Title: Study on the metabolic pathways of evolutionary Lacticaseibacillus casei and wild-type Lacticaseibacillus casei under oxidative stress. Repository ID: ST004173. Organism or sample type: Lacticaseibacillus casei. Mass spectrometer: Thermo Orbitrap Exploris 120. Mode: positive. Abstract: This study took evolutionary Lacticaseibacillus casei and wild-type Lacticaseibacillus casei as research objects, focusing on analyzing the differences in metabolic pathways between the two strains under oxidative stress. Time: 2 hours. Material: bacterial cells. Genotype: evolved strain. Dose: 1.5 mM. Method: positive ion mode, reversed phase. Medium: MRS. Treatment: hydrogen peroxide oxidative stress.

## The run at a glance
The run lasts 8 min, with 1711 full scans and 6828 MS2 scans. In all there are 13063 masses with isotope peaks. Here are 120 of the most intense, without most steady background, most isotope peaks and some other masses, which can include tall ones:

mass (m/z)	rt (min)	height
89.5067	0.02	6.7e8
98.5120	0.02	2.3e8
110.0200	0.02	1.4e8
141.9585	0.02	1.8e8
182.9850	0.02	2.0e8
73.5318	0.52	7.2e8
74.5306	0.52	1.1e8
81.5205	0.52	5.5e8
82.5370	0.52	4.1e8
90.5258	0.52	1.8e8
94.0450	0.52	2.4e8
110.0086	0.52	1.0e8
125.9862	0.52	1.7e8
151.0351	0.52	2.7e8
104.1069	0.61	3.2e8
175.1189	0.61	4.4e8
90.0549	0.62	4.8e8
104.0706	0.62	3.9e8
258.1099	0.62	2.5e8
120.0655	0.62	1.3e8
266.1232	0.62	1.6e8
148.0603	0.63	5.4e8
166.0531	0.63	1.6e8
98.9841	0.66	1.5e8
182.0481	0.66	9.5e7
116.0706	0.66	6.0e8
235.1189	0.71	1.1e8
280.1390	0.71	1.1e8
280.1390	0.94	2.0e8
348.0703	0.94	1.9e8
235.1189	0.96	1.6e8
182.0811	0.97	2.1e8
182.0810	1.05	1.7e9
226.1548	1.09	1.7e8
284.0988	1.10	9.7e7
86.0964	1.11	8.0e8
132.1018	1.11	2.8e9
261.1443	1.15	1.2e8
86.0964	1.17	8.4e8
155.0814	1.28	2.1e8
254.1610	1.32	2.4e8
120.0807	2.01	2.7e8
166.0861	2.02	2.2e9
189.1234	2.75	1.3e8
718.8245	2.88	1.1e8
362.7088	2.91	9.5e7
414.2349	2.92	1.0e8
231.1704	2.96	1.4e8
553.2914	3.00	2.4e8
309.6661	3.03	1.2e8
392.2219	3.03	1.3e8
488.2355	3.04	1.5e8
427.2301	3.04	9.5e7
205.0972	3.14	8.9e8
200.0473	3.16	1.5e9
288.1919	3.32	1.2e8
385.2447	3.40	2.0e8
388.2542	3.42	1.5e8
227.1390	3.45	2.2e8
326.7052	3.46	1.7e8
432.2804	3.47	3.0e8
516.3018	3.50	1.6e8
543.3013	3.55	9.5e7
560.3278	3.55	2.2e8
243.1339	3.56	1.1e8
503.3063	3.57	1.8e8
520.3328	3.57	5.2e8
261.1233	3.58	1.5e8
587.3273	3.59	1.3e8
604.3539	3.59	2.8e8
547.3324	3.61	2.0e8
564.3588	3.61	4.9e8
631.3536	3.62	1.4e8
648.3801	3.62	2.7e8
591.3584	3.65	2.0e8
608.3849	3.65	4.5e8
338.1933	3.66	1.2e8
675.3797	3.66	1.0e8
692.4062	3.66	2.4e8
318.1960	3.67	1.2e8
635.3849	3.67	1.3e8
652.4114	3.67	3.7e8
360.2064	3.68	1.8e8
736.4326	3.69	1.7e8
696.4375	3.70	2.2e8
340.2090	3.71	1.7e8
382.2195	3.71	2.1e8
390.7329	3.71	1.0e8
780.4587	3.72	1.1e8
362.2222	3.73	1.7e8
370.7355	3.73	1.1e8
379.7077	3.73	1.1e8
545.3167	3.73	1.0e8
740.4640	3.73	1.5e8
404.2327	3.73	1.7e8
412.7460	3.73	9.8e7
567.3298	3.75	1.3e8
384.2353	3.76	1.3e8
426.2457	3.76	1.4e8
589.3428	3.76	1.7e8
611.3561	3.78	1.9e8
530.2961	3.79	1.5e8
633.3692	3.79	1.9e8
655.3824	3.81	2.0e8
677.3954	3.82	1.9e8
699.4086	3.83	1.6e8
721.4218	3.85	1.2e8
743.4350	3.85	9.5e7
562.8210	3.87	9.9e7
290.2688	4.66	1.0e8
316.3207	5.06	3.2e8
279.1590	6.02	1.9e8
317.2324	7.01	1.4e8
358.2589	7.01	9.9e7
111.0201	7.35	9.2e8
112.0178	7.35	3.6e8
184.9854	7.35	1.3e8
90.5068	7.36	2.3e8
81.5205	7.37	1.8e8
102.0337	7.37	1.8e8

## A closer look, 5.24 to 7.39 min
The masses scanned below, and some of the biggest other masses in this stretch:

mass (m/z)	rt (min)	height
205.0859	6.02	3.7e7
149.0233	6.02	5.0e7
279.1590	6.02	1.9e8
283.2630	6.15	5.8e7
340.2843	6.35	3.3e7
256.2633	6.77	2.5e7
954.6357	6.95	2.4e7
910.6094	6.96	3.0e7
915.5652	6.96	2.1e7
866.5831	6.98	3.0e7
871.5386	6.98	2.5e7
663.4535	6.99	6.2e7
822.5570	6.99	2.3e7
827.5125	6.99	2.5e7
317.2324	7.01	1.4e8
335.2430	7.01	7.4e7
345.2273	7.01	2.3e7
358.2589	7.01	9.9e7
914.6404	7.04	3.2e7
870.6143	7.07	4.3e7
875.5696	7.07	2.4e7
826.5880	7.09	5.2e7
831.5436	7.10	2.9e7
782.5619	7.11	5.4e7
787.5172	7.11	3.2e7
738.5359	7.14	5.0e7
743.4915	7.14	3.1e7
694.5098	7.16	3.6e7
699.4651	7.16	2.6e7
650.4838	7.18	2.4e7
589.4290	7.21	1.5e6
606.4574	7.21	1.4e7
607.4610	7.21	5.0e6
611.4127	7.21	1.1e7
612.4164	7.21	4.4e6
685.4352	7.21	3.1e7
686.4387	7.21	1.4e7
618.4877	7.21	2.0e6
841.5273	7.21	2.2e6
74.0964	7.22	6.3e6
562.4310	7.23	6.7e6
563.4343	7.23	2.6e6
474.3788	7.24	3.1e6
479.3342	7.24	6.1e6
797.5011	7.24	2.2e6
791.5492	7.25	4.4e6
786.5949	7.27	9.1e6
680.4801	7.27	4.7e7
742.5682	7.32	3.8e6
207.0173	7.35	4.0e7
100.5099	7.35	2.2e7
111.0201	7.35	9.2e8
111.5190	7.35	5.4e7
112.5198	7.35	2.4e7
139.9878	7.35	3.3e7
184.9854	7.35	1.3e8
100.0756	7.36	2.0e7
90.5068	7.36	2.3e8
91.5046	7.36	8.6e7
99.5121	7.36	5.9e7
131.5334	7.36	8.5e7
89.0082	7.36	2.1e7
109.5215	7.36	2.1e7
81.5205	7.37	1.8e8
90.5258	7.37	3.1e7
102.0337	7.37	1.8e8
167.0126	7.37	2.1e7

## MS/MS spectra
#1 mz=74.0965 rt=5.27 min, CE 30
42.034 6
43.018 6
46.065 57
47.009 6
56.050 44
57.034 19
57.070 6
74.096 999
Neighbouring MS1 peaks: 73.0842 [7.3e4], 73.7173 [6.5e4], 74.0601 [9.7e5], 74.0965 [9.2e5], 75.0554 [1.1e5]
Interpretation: Ion formula C4H12N+; adduct and structure open. Possibly formed in the source. The spectrum may be mixed.

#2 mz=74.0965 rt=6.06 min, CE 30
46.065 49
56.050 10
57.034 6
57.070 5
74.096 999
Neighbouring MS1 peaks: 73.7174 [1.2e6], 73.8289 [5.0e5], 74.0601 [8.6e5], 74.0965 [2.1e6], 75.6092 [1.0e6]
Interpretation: Ion formula C4H12N+; adduct and structure open. Estimated probability 1.00. Likely class: Organonitrogen compounds. The spectrum may be mixed.
Peaks: 46.065 C2H8N+ | 57.070 C4H9+ | 74.096 precursor

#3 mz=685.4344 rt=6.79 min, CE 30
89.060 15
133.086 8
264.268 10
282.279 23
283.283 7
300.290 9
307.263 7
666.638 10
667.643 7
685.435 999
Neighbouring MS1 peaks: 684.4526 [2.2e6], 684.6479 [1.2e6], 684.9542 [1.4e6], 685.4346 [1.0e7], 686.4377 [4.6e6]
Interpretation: Ion formula C42H63NaO4P+; adduct and structure open. Another ion of the same compound would help confirm this.

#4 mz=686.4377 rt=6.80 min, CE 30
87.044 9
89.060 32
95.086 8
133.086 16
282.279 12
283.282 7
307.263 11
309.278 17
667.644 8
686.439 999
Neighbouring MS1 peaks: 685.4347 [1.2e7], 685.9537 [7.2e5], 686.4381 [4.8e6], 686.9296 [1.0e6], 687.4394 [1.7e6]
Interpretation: Low-mass fragments fit 133.086 C6H13O3+, 95.086 C7H11+, 89.060 C4H9O2+, 87.044 C4H7O2+. Often a marker: 133.086 (polyethylene glycol unit), 89.060 (polyethylene glycol unit); isomers are possible. Formula: undetermined. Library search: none.

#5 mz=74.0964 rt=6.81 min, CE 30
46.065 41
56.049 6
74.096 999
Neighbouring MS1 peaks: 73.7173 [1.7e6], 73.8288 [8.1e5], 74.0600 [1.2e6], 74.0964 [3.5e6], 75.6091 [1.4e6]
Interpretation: Ion formula C4H12N+; adduct and structure open. Estimated probability 1.00. Likely class: Organonitrogen compounds. The spectrum may be mixed.
Peaks: 46.065 C2H8N+ | 74.096 precursor

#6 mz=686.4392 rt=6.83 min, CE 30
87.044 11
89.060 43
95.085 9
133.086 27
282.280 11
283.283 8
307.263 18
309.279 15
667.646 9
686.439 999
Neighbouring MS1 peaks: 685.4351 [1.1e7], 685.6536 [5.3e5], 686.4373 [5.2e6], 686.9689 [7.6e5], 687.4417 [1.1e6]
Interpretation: Low-mass fragments fit 133.086 C6H13O3+, 95.085 C7H11+, 89.060 C4H9O2+, 87.044 C4H7O2+. Often a marker: 133.086 (polyethylene glycol unit), 89.060 (polyethylene glycol unit); isomers are possible. Formula: undetermined. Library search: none.

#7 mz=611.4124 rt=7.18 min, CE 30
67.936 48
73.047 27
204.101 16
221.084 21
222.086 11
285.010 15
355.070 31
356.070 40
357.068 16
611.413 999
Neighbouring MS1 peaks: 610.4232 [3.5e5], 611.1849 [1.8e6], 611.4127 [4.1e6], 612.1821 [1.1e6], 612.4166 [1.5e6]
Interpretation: Formula: undetermined. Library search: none.

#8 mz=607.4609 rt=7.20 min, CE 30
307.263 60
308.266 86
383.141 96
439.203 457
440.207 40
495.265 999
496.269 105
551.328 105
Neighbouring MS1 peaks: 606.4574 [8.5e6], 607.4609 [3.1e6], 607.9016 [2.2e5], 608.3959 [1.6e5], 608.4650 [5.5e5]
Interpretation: Ion formula C32H64NO9+; adduct and structure open. The selected precursor is its M+1 isotope peak.

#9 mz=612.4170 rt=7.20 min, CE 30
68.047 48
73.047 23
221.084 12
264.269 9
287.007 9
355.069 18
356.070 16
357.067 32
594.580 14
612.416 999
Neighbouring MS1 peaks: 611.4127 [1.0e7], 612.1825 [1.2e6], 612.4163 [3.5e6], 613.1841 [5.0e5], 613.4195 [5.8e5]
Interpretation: Formula: undetermined. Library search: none.

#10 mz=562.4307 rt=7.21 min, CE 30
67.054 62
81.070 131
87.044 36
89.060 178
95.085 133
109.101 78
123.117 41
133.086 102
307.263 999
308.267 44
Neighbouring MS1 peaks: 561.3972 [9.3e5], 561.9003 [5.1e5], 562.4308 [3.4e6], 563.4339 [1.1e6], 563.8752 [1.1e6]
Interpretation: Tentatively CCCCCC=CCC=CCCCCCCCC(=O)OCCOCCOCCOCCOCCOCCO or a related isomer (C30H56O8, [M+NH4]+). Estimated probability 0.63.
Peaks: 67.054 C5H7+ | 81.070 C6H9+ | 95.085 C7H11+ | 109.101 C8H13+ | 123.117 C9H15+ | 307.263 C20H35O2+

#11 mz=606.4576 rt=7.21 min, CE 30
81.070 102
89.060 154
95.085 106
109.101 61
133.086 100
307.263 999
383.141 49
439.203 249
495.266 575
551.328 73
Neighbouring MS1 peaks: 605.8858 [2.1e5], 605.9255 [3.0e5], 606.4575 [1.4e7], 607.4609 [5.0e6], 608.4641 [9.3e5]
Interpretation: Ion C32H64NO9+, likely [M+NH4]+ of C32H60O9; structure open. Estimated probability 0.85. Likely class: Fatty Acyls.
Peaks: 81.070 C6H9+ | 95.085 C7H11+ | 109.101 C8H13+ | 307.263 C20H35O2+
Ranked candidates for C32H60O9 [M+NH4]+: CCCCCC=CCC=CCCCCCCCC(=O)OCCOCCOCCOCCOCCOCCOCCO (in silico) (18%) | none of these (82%)

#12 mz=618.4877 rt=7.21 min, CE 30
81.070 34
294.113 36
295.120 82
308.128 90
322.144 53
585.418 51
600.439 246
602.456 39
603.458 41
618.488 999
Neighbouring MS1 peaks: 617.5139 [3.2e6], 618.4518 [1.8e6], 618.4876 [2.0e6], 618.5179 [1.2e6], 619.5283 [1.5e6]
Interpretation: Low-mass fragments fit 81.070 C6H9+. Formula: undetermined. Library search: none. The spectrum may be mixed.

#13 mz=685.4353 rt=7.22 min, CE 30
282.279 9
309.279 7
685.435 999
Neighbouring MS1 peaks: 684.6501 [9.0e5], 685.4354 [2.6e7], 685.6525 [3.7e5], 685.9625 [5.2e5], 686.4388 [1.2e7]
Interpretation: Ion formula C42H63NaO4P+; adduct and structure open. Another ion of the same compound would help confirm this.

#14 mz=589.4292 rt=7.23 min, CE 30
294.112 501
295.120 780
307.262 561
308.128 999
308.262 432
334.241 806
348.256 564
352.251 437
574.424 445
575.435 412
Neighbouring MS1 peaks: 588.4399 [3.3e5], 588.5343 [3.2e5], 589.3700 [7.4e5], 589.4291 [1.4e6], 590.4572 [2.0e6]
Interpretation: Best ion formula, uncertain: C32H61O9+. Another ion of the same compound would help confirm this. Some main peaks are unassigned, so the spectrum may be mixed.

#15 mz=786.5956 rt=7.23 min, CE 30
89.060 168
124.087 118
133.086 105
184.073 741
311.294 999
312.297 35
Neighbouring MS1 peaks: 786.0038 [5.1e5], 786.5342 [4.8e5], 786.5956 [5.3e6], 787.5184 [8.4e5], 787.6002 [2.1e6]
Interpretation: Low-mass fragments fit 133.086 C6H13O3+, 124.087 C6H10N3+, 89.060 C4H9O2+. Often a marker: 89.060 (polyethylene glycol unit); isomers are possible. Formula: undetermined. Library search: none.

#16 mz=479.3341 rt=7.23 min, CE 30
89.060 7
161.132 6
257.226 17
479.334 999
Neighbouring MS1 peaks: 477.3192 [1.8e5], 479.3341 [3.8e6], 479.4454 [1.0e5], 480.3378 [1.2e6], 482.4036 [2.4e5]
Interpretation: Ion C26H48NaO6+, likely [M+Na]+ of C26H48O6; structure open. Estimated probability 0.86. Likely class: Fatty Acyls. Another ion of the same compound would help confirm this.
Peaks: 161.132 C12H17+ | 257.226 C19H29+ | 479.334 precursor

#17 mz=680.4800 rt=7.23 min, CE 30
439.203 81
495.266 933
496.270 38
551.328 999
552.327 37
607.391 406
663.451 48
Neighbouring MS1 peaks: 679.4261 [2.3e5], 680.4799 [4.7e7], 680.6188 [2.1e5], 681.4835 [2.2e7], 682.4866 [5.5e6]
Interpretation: Tentatively Tris(2,4-di-tert-butylphenyl)phosphate, CC(C)(C)c1ccc(OP(=O)(Oc2ccc(C(C)(C)C)cc2C(C)(C)C)Oc2ccc(C(C)(C)C)cc2C(C)(C)C)c(C(C)(C)C)c1 (C42H63O4P, [M+NH4]+). Estimated probability 0.63.
Peaks: 439.203 C26H32O4P+ | 495.266 C30H40O4P+ | 551.328 C34H48O4P+ | 607.391 C38H56O4P+ | 663.451 C42H64O4P+
Ranked candidates for C42H63O4P [M+NH4]+: Tris(2,4-di-tert-butylphenyl)phosphate, CC(C)(C)c1ccc(OP(=O)(Oc2ccc(C(C)(C)C)cc2C(C)(C)C)Oc2ccc(C(C)(C)C)cc2C(C)(C)C)c(C(C)(C)C)c1 (63%) | none of these (37%)

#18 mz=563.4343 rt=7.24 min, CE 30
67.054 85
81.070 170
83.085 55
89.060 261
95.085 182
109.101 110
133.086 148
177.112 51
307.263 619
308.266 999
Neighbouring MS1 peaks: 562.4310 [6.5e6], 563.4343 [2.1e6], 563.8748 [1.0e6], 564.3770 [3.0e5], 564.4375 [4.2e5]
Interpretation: Ion formula C30H60NO8+; adduct and structure open. Estimated probability 0.98. Likely class: Fatty Acyls. The selected precursor is its M+1 isotope peak.

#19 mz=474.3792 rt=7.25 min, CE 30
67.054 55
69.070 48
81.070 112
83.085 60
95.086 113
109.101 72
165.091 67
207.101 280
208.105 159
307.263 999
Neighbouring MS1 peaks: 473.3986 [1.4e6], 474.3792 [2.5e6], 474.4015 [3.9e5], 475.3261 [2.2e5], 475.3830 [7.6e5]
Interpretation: Elutes with scan 16, and the two masses fit one molecule, C26H48O6, as [M+Na]+ there and [M+NH4]+ here. That would make the ion C26H52NO6+.

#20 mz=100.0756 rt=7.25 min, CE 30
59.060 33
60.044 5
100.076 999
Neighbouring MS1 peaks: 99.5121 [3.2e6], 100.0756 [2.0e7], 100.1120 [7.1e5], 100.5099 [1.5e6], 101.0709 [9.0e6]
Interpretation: Best ion formula, uncertain: C5H10NO+. This scan alone may not settle the call.

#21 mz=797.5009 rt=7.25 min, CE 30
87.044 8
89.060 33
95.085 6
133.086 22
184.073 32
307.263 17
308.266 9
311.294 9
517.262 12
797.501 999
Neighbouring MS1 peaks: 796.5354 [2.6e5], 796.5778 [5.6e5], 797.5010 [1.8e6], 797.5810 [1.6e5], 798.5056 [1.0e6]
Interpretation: Low-mass fragments fit 133.086 C6H13O3+, 95.085 C7H11+, 89.060 C4H9O2+, 87.044 C4H7O2+. Often a marker: 133.086 (polyethylene glycol unit), 89.060 (polyethylene glycol unit); isomers are possible. Formula: undetermined. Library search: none.

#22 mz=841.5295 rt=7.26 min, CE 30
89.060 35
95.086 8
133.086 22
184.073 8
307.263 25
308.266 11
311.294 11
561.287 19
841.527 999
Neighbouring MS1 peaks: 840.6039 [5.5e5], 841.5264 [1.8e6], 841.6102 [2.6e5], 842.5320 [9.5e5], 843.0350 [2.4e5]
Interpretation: Low-mass fragments fit 133.086 C6H13O3+, 95.086 C7H11+, 89.060 C4H9O2+. Often a marker: 133.086 (polyethylene glycol unit), 89.060 (polyethylene glycol unit); isomers are possible. Formula: undetermined. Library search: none.

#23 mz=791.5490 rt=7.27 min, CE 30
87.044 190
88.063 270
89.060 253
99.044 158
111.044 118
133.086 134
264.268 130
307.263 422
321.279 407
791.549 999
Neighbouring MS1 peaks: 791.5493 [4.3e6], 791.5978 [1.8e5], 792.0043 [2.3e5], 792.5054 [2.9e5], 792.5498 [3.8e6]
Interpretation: Tentatively CCCCCCCCCCCCCCCCCC(=O)OCCOCCOCCOCCOCCOCCOCCOCCOCCOCCOCCO or a related isomer (C40H80O13, [M+Na]+). Another ion of the same compound would help confirm this. Estimated probability 0.62.
Peaks: 87.044 C4H7O2+ | 89.060 C4H9O2+ | 99.044 C5H7O2+ | 111.044 C6H7O2+ | 133.086 C6H13O3+ | 307.263 C20H35O2+ | 321.279 C21H37O2+ | 791.549 precursor

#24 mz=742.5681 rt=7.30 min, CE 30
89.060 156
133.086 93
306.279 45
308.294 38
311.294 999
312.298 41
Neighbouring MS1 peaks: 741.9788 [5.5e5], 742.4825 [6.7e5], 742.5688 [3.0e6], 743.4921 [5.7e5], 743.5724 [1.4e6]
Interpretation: Tentatively CCCCCCCCCCCCCCCCCC(=O)OCCOCCOCCOCCOCCOCCOCCOCCOCCOCCO or a related isomer (C38H76O12, [M+NH4]+). Estimated probability 0.68.
Peaks: 89.060 C4H9O2+ | 133.086 C6H13O3+ | 306.279 C20H36NO+ | 311.294 C20H39O2+

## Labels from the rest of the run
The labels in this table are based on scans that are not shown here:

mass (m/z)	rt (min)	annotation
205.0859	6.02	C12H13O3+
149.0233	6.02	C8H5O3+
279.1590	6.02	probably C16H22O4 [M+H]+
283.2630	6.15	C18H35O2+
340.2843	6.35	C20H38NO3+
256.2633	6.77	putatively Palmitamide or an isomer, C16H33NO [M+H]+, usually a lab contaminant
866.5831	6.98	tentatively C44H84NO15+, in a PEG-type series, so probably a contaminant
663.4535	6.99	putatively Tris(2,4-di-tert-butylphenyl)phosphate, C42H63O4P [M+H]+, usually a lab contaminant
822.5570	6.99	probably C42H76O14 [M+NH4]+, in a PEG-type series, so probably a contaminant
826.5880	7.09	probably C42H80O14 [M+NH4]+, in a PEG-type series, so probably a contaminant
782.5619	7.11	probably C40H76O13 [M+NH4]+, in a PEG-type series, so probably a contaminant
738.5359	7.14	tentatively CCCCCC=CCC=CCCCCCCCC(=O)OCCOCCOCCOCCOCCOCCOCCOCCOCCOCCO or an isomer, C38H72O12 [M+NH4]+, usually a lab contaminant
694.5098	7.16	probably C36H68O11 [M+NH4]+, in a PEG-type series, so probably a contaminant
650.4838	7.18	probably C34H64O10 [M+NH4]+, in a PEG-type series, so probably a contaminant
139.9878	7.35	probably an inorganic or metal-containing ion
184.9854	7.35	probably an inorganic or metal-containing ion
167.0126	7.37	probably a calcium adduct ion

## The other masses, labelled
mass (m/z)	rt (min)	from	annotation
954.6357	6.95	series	probably a PEG-type polymer or detergent, one of a series 44.026 Da apart in neutral mass
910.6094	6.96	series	probably a PEG-type polymer or detergent, one of a series 44.026 Da apart in neutral mass
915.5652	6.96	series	probably a PEG-type polymer or detergent, one of a series 44.026 Da apart in neutral mass
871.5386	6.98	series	probably a PEG-type polymer or detergent, one of a series 44.026 Da apart in neutral mass
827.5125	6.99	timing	probably [M+Na]+ of the molecule that gives 822.5570 (C42H76O14), in a PEG-type series, so probably a contaminant
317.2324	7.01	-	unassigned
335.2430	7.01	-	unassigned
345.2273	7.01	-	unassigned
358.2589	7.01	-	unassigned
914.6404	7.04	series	probably a PEG-type polymer or detergent, one of a series 44.026 Da apart in neutral mass
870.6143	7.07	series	probably a PEG-type polymer or detergent, one of a series 44.026 Da apart in neutral mass
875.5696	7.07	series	probably a PEG-type polymer or detergent, one of a series 44.026 Da apart in neutral mass
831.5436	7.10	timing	probably [M+Na]+ of the molecule that gives 826.5880 (C42H80O14), in a PEG-type series, so probably a contaminant
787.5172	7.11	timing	probably [M+Na]+ of the molecule that gives 782.5619 (C40H76O13), in a PEG-type series, so probably a contaminant
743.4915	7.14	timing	probably [M+Na]+ of the molecule that gives 738.5359 (C38H72O12), usually a lab contaminant
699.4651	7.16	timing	probably [M+Na]+ of the molecule that gives 694.5098 (C36H68O11), in a PEG-type series, so probably a contaminant
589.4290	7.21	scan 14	tentatively C32H61O9+ (the spectrum may be mixed)
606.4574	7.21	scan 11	probably C32H60O9 [M+NH4]+, in a PEG-type series, so probably a contaminant
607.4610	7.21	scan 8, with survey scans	probably an isotope peak of 606.4574
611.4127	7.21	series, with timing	probably [M+Na]+ of the molecule that gives 606.4574 (C32H60O9), in a PEG-type series, so probably a contaminant
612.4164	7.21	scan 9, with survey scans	probably an isotope peak of 611.4127
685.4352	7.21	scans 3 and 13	probably C42H63NaO4P+
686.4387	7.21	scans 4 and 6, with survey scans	probably an isotope peak of 685.4352
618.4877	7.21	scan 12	unassigned
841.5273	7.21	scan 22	unassigned
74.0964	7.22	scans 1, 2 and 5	probably C4H12N+ (the spectrum may be mixed)
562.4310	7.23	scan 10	tentatively CCCCCC=CCC=CCCCCCCCC(=O)OCCOCCOCCOCCOCCOCCO or an isomer, C30H56O8 [M+NH4]+, usually a lab contaminant
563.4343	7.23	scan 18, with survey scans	probably an isotope peak of 562.4310
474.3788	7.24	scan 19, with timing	probably [M+NH4]+ of the molecule that gives 479.3342 (C26H48O6)
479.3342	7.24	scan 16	probably C26H48O6 [M+Na]+
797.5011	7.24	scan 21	unassigned
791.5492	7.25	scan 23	tentatively CCCCCCCCCCCCCCCCCC(=O)OCCOCCOCCOCCOCCOCCOCCOCCOCCOCCOCCO or an isomer, C40H80O13 [M+Na]+, usually a lab contaminant
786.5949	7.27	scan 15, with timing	probably [M+NH4]+ of the molecule that gives 791.5492 (C40H80O13), usually a lab contaminant
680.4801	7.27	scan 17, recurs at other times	tentatively Tris(2,4-di-tert-butylphenyl)phosphate, C42H63O4P [M+NH4]+, usually a lab contaminant (perhaps background, or a peak's tail)
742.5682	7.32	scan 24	tentatively CCCCCCCCCCCCCCCCCC(=O)OCCOCCOCCOCCOCCOCCOCCOCCOCCOCCO or an isomer, C38H76O12 [M+NH4]+, usually a lab contaminant
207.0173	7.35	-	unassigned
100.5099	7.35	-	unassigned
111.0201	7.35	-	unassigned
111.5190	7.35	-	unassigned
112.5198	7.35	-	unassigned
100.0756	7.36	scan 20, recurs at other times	tentatively C5H10NO+ (perhaps background, or a peak's tail)
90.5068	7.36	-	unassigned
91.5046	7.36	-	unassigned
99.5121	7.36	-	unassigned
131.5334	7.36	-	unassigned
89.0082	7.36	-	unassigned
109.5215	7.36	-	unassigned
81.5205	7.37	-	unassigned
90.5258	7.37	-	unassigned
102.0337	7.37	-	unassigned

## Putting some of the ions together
- At 6.99 min, 2 masses probably come from one molecule, C42H76O14, in a PEG-type series, so probably a contaminant: 822.5570 [M+NH4]+ and 827.5125 [M+Na]+.
- At 7.09 min, 2 masses probably come from one molecule, C42H80O14, in a PEG-type series, so probably a contaminant: 826.5880 [M+NH4]+ and 831.5436 [M+Na]+.
- At 7.11 min, 2 masses probably come from one molecule, C40H76O13, in a PEG-type series, so probably a contaminant: 782.5619 [M+NH4]+ and 787.5172 [M+Na]+.
- At 7.14 min, 2 masses probably come from one molecule, tentatively CCCCCC=CCC=CCCCCCCCC(=O)OCCOCCOCCOCCOCCOCCOCCOCCOCCOCCO or an isomer (C38H72O12), usually a lab contaminant: 738.5359 [M+NH4]+ and 743.4915 [M+Na]+.
- At 7.16 min, 2 masses probably come from one molecule, C36H68O11, in a PEG-type series, so probably a contaminant: 694.5098 [M+NH4]+ and 699.4651 [M+Na]+.
- At 7.21 min, 2 masses probably come from one molecule, C32H60O9, in a PEG-type series, so probably a contaminant: 606.4574 [M+NH4]+ and 611.4127 [M+Na]+.
- At 7.24 min, 2 masses probably come from one molecule, C26H48O6: 479.3342 [M+Na]+ and 474.3788 [M+NH4]+.
- At 7.25 min, 2 masses probably come from one molecule, tentatively CCCCCCCCCCCCCCCCCC(=O)OCCOCCOCCOCCOCCOCCOCCOCCOCCOCCOCCO or an isomer (C40H80O13), usually a lab contaminant: 791.5492 [M+Na]+ and 786.5949 [M+NH4]+.